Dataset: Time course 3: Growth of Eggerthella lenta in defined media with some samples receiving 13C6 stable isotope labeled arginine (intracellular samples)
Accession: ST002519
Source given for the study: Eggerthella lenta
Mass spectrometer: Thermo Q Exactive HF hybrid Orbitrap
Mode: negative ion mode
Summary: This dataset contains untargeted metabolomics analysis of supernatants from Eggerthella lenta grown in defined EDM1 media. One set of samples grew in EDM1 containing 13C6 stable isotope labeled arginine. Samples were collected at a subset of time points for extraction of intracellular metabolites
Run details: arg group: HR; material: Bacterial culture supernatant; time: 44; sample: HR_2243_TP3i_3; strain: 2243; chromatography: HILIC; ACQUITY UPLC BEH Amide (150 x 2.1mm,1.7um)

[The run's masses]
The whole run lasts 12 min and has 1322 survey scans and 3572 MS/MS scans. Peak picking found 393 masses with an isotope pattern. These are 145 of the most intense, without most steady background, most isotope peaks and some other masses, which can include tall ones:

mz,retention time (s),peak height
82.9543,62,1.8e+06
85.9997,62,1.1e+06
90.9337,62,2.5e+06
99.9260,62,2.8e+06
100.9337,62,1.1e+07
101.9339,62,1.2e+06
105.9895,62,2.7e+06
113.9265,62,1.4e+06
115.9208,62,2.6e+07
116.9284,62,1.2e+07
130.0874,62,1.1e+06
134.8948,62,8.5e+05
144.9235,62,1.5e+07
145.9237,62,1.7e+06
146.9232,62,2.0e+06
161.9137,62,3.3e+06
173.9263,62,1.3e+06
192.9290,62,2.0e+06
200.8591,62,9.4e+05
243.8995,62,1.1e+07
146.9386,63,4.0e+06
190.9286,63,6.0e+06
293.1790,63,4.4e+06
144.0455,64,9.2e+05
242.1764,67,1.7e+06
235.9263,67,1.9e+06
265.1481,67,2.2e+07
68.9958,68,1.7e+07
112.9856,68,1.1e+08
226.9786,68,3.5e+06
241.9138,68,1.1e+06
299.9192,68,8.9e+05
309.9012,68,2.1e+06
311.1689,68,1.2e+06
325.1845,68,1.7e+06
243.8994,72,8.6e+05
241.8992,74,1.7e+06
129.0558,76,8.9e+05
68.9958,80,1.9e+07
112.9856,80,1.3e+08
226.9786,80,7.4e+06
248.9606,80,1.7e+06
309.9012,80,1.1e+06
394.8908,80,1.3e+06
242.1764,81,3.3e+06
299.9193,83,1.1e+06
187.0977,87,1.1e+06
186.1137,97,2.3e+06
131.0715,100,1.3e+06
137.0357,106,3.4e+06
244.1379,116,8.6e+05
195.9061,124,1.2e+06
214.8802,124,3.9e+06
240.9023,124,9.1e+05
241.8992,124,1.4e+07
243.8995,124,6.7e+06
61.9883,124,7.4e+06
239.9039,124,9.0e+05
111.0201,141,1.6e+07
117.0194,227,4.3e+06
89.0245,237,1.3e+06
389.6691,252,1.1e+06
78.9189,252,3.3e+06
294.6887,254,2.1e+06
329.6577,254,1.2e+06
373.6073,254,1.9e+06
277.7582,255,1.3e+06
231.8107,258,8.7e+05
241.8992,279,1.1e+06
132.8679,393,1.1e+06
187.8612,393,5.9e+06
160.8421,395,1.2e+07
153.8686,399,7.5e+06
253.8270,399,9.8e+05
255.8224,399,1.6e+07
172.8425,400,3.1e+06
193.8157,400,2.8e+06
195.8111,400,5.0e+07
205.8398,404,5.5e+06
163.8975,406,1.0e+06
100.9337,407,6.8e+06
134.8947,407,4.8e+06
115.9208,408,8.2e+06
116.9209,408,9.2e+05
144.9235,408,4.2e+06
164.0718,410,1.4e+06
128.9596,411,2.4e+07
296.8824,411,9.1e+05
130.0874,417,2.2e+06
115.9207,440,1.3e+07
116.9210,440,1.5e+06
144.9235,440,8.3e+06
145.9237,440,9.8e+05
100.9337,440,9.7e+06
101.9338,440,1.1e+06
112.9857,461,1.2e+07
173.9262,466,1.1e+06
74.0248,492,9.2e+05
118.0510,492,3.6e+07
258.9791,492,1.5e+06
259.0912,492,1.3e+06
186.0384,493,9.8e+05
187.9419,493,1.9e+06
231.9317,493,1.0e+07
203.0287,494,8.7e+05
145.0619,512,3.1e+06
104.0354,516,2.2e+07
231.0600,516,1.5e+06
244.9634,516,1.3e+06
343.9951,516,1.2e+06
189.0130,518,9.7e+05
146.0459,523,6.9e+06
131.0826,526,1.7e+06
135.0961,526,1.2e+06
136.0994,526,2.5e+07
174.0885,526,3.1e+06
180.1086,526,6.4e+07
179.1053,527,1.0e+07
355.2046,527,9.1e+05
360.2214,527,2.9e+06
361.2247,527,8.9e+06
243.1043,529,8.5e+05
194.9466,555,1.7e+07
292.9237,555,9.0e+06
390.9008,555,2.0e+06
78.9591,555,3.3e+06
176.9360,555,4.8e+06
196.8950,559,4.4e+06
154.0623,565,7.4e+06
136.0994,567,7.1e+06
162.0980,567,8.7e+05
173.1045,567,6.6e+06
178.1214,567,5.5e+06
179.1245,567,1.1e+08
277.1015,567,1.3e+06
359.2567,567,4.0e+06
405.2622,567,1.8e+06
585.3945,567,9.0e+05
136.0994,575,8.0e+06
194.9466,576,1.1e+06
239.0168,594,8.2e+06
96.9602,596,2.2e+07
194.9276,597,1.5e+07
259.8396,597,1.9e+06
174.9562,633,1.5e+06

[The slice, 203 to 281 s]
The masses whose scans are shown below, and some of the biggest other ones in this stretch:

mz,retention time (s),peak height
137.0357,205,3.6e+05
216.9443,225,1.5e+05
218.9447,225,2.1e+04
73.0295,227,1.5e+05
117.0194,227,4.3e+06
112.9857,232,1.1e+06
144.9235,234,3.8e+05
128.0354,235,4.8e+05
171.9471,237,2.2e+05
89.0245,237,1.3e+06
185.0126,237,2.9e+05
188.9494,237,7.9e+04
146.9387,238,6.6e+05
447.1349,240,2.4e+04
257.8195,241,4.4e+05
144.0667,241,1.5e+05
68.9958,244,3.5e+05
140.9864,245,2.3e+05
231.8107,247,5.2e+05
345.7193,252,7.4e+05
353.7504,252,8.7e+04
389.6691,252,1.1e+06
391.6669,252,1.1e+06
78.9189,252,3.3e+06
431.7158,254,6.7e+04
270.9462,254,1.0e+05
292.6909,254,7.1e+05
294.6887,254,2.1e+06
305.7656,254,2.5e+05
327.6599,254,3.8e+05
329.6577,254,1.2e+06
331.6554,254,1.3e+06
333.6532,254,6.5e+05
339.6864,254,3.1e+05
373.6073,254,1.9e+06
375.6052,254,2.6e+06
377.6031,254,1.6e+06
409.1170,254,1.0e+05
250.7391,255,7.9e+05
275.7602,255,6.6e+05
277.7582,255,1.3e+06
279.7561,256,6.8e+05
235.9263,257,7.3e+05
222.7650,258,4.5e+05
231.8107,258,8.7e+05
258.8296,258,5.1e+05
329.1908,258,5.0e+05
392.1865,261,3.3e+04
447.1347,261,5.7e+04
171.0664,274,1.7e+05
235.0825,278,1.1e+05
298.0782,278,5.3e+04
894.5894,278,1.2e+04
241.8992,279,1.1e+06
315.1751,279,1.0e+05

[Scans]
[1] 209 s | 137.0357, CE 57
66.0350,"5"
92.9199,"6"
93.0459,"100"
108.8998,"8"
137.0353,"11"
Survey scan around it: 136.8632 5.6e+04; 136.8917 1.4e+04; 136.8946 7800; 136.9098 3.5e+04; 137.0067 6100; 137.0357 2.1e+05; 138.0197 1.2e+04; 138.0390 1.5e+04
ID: Assigned product ions: 93.0459 C5H5N2-, 66.0350 C4H4N-. C6H5N2O2-; most likely C6H6N2O2 as [M-H]-. No structure assigned. Estimated probability 0.98.
Candidates for C6H6N2O2 [M-H]-, with the chance of each: Urocanic acid, O=C(O)C=Cc1cnc[nH]1 (12%) | 2-aminonicotinic acid, Nc1ncccc1C(=O)O (6%) | 2-(2H-pyrimidin-5-ylidene)acetic acid, O=C(O)C=C1C=NCN=C1 (5%) | 1H-1,4-diazepine-2-carboxylic acid, O=C(O)C1=CN=CC=CN1 (4%) | not listed (73%)

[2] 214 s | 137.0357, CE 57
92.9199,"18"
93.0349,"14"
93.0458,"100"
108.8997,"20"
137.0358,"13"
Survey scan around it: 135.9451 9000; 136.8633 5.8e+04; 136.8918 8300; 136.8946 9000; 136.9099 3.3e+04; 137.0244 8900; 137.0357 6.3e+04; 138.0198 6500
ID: Ion formula C6H5N2O2-; adduct and structure open. Estimated probability 1.00.

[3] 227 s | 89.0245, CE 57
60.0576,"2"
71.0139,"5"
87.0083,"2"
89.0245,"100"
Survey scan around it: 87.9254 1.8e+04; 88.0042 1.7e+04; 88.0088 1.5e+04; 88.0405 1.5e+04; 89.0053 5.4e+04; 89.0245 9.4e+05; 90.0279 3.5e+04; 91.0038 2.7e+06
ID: C3H5O3-; most likely C3H6O3 as [M-H]-. No structure assigned. Estimated probability 0.91.
Candidates for C3H6O3 [M-H]-, with the chance of each: 1,1-dihydroxypropan-2-one, CC(=O)C(O)O (13%) | Dihydroxyacetone, O=C(CO)CO (8%) | not listed (79%)

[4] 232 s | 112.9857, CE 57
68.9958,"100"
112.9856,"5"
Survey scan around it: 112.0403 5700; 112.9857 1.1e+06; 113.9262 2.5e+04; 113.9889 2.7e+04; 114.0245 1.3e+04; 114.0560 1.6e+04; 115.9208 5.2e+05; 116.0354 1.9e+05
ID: [M-H]- of C2HF3O2; best candidate, uncertain: Trifluoroacetic acid, O=C(O)C(F)(F)F. Estimated probability 0.55. Class: Carboxylic acids and derivatives. A better scan would help confirm this.
Candidates for C2HF3O2 [M-H]-, with the chance of each: Trifluoroacetic acid, O=C(O)C(F)(F)F (55%) | 2,2-difluoro-2-hydroxyacetyl fluoride, O=C(F)C(O)(F)F (6%) | difluoromethyl carbonofluoridate, O=C(F)OC(F)F (3%) | not listed (36%)

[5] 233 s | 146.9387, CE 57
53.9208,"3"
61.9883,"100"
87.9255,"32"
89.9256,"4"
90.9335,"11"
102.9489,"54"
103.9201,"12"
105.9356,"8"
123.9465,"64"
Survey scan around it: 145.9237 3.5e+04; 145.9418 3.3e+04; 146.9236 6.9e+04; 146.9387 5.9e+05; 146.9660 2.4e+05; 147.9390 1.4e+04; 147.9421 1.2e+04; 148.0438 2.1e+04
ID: Likely inorganic or metal-containing ion. Estimated probability 0.80.

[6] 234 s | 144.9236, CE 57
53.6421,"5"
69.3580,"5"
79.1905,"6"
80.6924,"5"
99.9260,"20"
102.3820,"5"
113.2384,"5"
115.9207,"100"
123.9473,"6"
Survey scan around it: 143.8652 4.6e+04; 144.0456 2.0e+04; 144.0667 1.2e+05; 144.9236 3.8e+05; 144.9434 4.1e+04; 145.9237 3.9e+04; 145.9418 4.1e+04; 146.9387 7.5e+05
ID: Likely inorganic or metal-containing ion. Estimated probability 0.80.

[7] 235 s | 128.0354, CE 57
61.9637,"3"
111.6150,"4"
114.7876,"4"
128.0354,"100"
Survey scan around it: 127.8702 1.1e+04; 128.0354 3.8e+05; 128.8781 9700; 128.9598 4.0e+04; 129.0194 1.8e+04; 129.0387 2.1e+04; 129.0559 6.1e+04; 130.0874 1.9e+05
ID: Ion formula C5H6NO3-; adduct and structure open. A better scan would help confirm this.

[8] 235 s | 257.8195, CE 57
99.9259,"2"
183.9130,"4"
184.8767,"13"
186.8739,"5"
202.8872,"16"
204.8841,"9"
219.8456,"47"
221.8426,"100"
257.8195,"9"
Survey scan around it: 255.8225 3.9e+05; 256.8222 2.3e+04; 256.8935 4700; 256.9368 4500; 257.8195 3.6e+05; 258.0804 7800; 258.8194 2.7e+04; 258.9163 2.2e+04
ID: Likely inorganic or metal-containing ion. Estimated probability 0.80.

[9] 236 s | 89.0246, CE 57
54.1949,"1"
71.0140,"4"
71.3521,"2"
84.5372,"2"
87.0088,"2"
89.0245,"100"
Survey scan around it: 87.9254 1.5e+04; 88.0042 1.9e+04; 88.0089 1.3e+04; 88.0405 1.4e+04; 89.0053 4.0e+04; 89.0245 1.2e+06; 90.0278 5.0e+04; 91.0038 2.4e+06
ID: Ion formula C3H5O3-; adduct and structure open. A better scan would help confirm this.

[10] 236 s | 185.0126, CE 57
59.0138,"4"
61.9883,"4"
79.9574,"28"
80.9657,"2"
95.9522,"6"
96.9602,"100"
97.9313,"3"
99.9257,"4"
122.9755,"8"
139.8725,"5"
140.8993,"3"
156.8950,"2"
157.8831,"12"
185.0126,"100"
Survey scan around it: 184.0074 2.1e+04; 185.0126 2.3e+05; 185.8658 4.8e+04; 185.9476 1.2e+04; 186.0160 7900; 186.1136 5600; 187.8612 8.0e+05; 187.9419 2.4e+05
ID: Fragments: 122.9755 C2H3O4S-, 96.9602 HO4S-, 59.0138 C2H3O2-. C4H9O6S-; most likely C4H10O6S as [M-H]-. No structure assigned. Estimated probability 0.99. Class: Organic sulfuric acids and derivatives.
Candidates for C4H10O6S [M-H]-, with the chance of each: 2-(2-hydroxyethoxy)ethyl hydrogen sulfate, O=S(=O)(O)OCCOCCO (in silico) (20%) | not listed (80%)

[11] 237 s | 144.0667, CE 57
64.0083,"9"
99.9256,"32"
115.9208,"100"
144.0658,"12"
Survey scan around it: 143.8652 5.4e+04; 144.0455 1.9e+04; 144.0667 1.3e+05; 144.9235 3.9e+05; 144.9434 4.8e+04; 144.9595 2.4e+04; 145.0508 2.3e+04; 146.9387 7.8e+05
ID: Likely inorganic or metal-containing ion. Estimated probability 0.80.

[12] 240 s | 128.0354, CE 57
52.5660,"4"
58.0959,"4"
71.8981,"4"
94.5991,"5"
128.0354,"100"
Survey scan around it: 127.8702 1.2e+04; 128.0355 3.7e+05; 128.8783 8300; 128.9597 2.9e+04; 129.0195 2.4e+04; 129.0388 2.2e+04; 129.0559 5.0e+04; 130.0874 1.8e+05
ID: Ion formula probably C5H6NO3-. A better scan would help confirm this.

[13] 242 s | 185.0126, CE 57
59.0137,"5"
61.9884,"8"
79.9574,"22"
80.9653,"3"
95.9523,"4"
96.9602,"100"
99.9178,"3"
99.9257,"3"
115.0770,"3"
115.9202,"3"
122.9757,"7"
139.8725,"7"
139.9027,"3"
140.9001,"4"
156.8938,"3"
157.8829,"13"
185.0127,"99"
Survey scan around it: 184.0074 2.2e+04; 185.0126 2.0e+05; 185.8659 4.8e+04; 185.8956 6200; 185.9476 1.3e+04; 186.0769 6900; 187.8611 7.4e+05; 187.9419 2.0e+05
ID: Fragments: 122.9757 C2H3O4S-, 96.9602 HO4S-, 59.0137 C2H3O2-. C4H9O6S-; most likely C4H10O6S as [M-H]-. No structure assigned. Estimated probability 0.99. Class: Organic sulfuric acids and derivatives.
Candidates for C4H10O6S [M-H]-, with the chance of each: 2-(2-hydroxyethoxy)ethyl hydrogen sulfate, O=S(=O)(O)OCCOCCO (in silico) (20%) | not listed (80%)

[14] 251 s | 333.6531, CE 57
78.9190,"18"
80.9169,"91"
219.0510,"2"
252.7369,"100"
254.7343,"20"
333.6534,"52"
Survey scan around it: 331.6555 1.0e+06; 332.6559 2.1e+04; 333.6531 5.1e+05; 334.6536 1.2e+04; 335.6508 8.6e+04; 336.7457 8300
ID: Likely inorganic or metal-containing ion. Estimated probability 0.80.

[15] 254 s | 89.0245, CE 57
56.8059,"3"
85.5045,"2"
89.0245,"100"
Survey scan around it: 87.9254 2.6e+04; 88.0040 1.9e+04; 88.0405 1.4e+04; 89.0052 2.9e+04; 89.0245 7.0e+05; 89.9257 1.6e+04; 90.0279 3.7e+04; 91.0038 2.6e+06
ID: Ion formula C3H5O3-; adduct and structure open. A better scan would help confirm this.

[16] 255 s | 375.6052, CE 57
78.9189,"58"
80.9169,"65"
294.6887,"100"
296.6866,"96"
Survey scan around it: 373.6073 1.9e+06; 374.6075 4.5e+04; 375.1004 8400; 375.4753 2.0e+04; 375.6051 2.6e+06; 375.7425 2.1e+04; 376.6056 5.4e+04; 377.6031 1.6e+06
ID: Likely inorganic or metal-containing ion. Estimated probability 0.80.

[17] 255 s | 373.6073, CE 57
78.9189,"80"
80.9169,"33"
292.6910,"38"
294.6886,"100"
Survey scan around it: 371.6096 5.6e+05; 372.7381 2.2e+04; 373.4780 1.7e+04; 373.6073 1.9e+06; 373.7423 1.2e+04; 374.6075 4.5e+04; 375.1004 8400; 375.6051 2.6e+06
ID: Likely inorganic or metal-containing ion. Estimated probability 0.80.

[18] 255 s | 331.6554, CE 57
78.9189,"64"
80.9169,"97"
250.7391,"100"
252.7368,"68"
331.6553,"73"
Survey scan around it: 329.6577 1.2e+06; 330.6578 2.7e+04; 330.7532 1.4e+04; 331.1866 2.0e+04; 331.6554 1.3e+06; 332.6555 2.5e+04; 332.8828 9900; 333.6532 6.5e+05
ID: Likely inorganic or metal-containing ion. Estimated probability 0.80.

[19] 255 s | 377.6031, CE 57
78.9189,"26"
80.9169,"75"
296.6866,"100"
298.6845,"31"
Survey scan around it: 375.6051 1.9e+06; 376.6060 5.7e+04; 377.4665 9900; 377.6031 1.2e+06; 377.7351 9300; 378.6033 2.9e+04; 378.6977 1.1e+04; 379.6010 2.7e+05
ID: Likely inorganic or metal-containing ion. Estimated probability 0.80.

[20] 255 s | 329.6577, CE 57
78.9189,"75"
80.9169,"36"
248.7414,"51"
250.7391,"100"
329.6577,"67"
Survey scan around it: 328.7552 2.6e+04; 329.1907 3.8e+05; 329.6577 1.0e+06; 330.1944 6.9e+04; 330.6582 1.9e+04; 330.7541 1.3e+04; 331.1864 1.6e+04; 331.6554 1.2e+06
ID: Likely inorganic or metal-containing ion. Estimated probability 0.80.

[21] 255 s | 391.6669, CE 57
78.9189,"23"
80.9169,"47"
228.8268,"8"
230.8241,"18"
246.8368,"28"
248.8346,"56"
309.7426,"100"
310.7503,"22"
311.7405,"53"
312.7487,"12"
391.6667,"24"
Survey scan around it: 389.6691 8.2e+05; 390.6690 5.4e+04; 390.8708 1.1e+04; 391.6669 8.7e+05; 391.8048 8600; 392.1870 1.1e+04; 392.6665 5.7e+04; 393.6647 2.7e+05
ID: Likely inorganic or metal-containing ion. Estimated probability 0.80.

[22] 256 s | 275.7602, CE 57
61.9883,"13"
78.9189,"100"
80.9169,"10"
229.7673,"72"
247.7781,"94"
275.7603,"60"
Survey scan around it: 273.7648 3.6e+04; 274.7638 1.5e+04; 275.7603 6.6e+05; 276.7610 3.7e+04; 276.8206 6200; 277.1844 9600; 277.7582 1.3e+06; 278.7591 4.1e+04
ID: Likely inorganic or metal-containing ion. Estimated probability 0.80.

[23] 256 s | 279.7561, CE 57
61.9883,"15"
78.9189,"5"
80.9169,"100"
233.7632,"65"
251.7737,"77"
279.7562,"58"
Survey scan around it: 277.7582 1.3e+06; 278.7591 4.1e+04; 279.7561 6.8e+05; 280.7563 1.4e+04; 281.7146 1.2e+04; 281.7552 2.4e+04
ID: Likely inorganic or metal-containing ion. Estimated probability 0.80.

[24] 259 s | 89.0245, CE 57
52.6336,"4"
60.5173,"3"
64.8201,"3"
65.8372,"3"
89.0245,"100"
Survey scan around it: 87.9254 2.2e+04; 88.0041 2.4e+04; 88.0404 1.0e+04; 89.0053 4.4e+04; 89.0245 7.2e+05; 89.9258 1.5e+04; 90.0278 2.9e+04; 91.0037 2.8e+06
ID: Ion formula probably C3H5O3-. A better scan would help confirm this.

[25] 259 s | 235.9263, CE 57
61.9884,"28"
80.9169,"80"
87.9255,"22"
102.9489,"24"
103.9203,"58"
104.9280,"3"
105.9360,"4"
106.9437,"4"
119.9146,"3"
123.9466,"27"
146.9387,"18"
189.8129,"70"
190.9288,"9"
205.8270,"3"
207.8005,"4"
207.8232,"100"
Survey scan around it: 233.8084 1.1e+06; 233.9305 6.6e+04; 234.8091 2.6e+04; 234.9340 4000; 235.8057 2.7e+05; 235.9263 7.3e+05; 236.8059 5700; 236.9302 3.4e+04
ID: Likely inorganic or metal-containing ion. Estimated probability 0.80.

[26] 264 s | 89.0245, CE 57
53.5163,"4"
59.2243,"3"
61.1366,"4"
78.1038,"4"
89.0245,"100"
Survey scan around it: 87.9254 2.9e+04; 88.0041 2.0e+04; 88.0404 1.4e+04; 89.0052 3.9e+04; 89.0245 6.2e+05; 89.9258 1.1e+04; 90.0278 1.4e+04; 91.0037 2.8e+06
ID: Ion formula C3H5O3-; adduct and structure open. A better scan would help confirm this.

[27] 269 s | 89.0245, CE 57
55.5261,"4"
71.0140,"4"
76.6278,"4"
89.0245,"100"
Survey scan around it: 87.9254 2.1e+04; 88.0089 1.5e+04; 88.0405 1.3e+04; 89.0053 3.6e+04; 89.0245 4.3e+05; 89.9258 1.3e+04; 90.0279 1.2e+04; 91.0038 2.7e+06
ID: Ion formula C3H5O3-; adduct and structure open. A better scan would help confirm this.

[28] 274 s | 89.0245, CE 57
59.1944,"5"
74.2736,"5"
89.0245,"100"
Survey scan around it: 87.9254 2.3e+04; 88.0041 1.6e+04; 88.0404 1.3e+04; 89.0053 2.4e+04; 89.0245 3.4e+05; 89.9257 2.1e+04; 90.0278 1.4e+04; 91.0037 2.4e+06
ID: Ion formula C3H5O3-; adduct and structure open. A better scan would help confirm this.

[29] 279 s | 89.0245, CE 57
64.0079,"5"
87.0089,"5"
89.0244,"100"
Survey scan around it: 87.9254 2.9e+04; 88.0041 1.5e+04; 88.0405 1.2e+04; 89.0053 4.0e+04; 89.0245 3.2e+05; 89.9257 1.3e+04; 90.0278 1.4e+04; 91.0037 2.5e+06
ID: Ion formula C3H5O3-; adduct and structure open. A better scan would help confirm this.

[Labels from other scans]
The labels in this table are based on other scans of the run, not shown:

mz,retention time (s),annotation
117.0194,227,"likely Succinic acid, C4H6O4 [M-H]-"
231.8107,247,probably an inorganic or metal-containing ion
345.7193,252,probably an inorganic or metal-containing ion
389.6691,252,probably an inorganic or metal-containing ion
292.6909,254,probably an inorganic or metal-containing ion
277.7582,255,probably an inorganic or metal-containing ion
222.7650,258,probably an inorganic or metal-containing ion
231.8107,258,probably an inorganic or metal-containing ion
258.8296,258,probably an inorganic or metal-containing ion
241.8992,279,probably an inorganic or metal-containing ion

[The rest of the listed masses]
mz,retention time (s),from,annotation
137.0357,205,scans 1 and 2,probably C6H6N2O2 [M-H]-
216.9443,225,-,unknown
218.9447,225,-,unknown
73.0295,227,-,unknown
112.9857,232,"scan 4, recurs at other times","tentatively Trifluoroacetic acid, C2HF3O2 [M-H]-, usually a lab contaminant (perhaps background, or a peak's tail)"
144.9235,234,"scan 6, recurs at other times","probably an inorganic or metal-containing ion (perhaps background, or a peak's tail)"
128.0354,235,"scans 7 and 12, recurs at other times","probably C5H6NO3- (perhaps background, or a peak's tail)"
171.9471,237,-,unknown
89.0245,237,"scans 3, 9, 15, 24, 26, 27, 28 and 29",probably C3H6O3 [M-H]-
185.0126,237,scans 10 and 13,probably C4H10O6S [M-H]-
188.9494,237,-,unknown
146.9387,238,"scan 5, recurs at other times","probably an inorganic or metal-containing ion (perhaps background, or a peak's tail)"
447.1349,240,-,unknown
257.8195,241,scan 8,probably an inorganic or metal-containing ion
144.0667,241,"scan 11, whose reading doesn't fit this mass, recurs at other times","unknown (perhaps background, or a peak's tail)"
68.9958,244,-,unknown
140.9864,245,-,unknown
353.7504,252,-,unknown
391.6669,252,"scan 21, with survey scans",probably an isotope peak of 389.6691
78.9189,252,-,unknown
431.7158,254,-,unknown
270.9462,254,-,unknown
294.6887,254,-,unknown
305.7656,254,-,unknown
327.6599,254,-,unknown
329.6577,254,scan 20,probably an inorganic or metal-containing ion
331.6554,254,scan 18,probably an inorganic or metal-containing ion
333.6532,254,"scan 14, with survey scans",probably an isotope peak of 331.6554
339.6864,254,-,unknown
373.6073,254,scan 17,probably an inorganic or metal-containing ion
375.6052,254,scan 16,probably an inorganic or metal-containing ion
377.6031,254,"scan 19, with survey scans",probably an isotope peak of 375.6052
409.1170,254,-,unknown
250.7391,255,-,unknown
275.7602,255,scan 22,probably an inorganic or metal-containing ion
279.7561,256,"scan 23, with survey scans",probably an isotope peak of 277.7582
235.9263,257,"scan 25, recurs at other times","probably an inorganic or metal-containing ion (perhaps background, or a peak's tail)"
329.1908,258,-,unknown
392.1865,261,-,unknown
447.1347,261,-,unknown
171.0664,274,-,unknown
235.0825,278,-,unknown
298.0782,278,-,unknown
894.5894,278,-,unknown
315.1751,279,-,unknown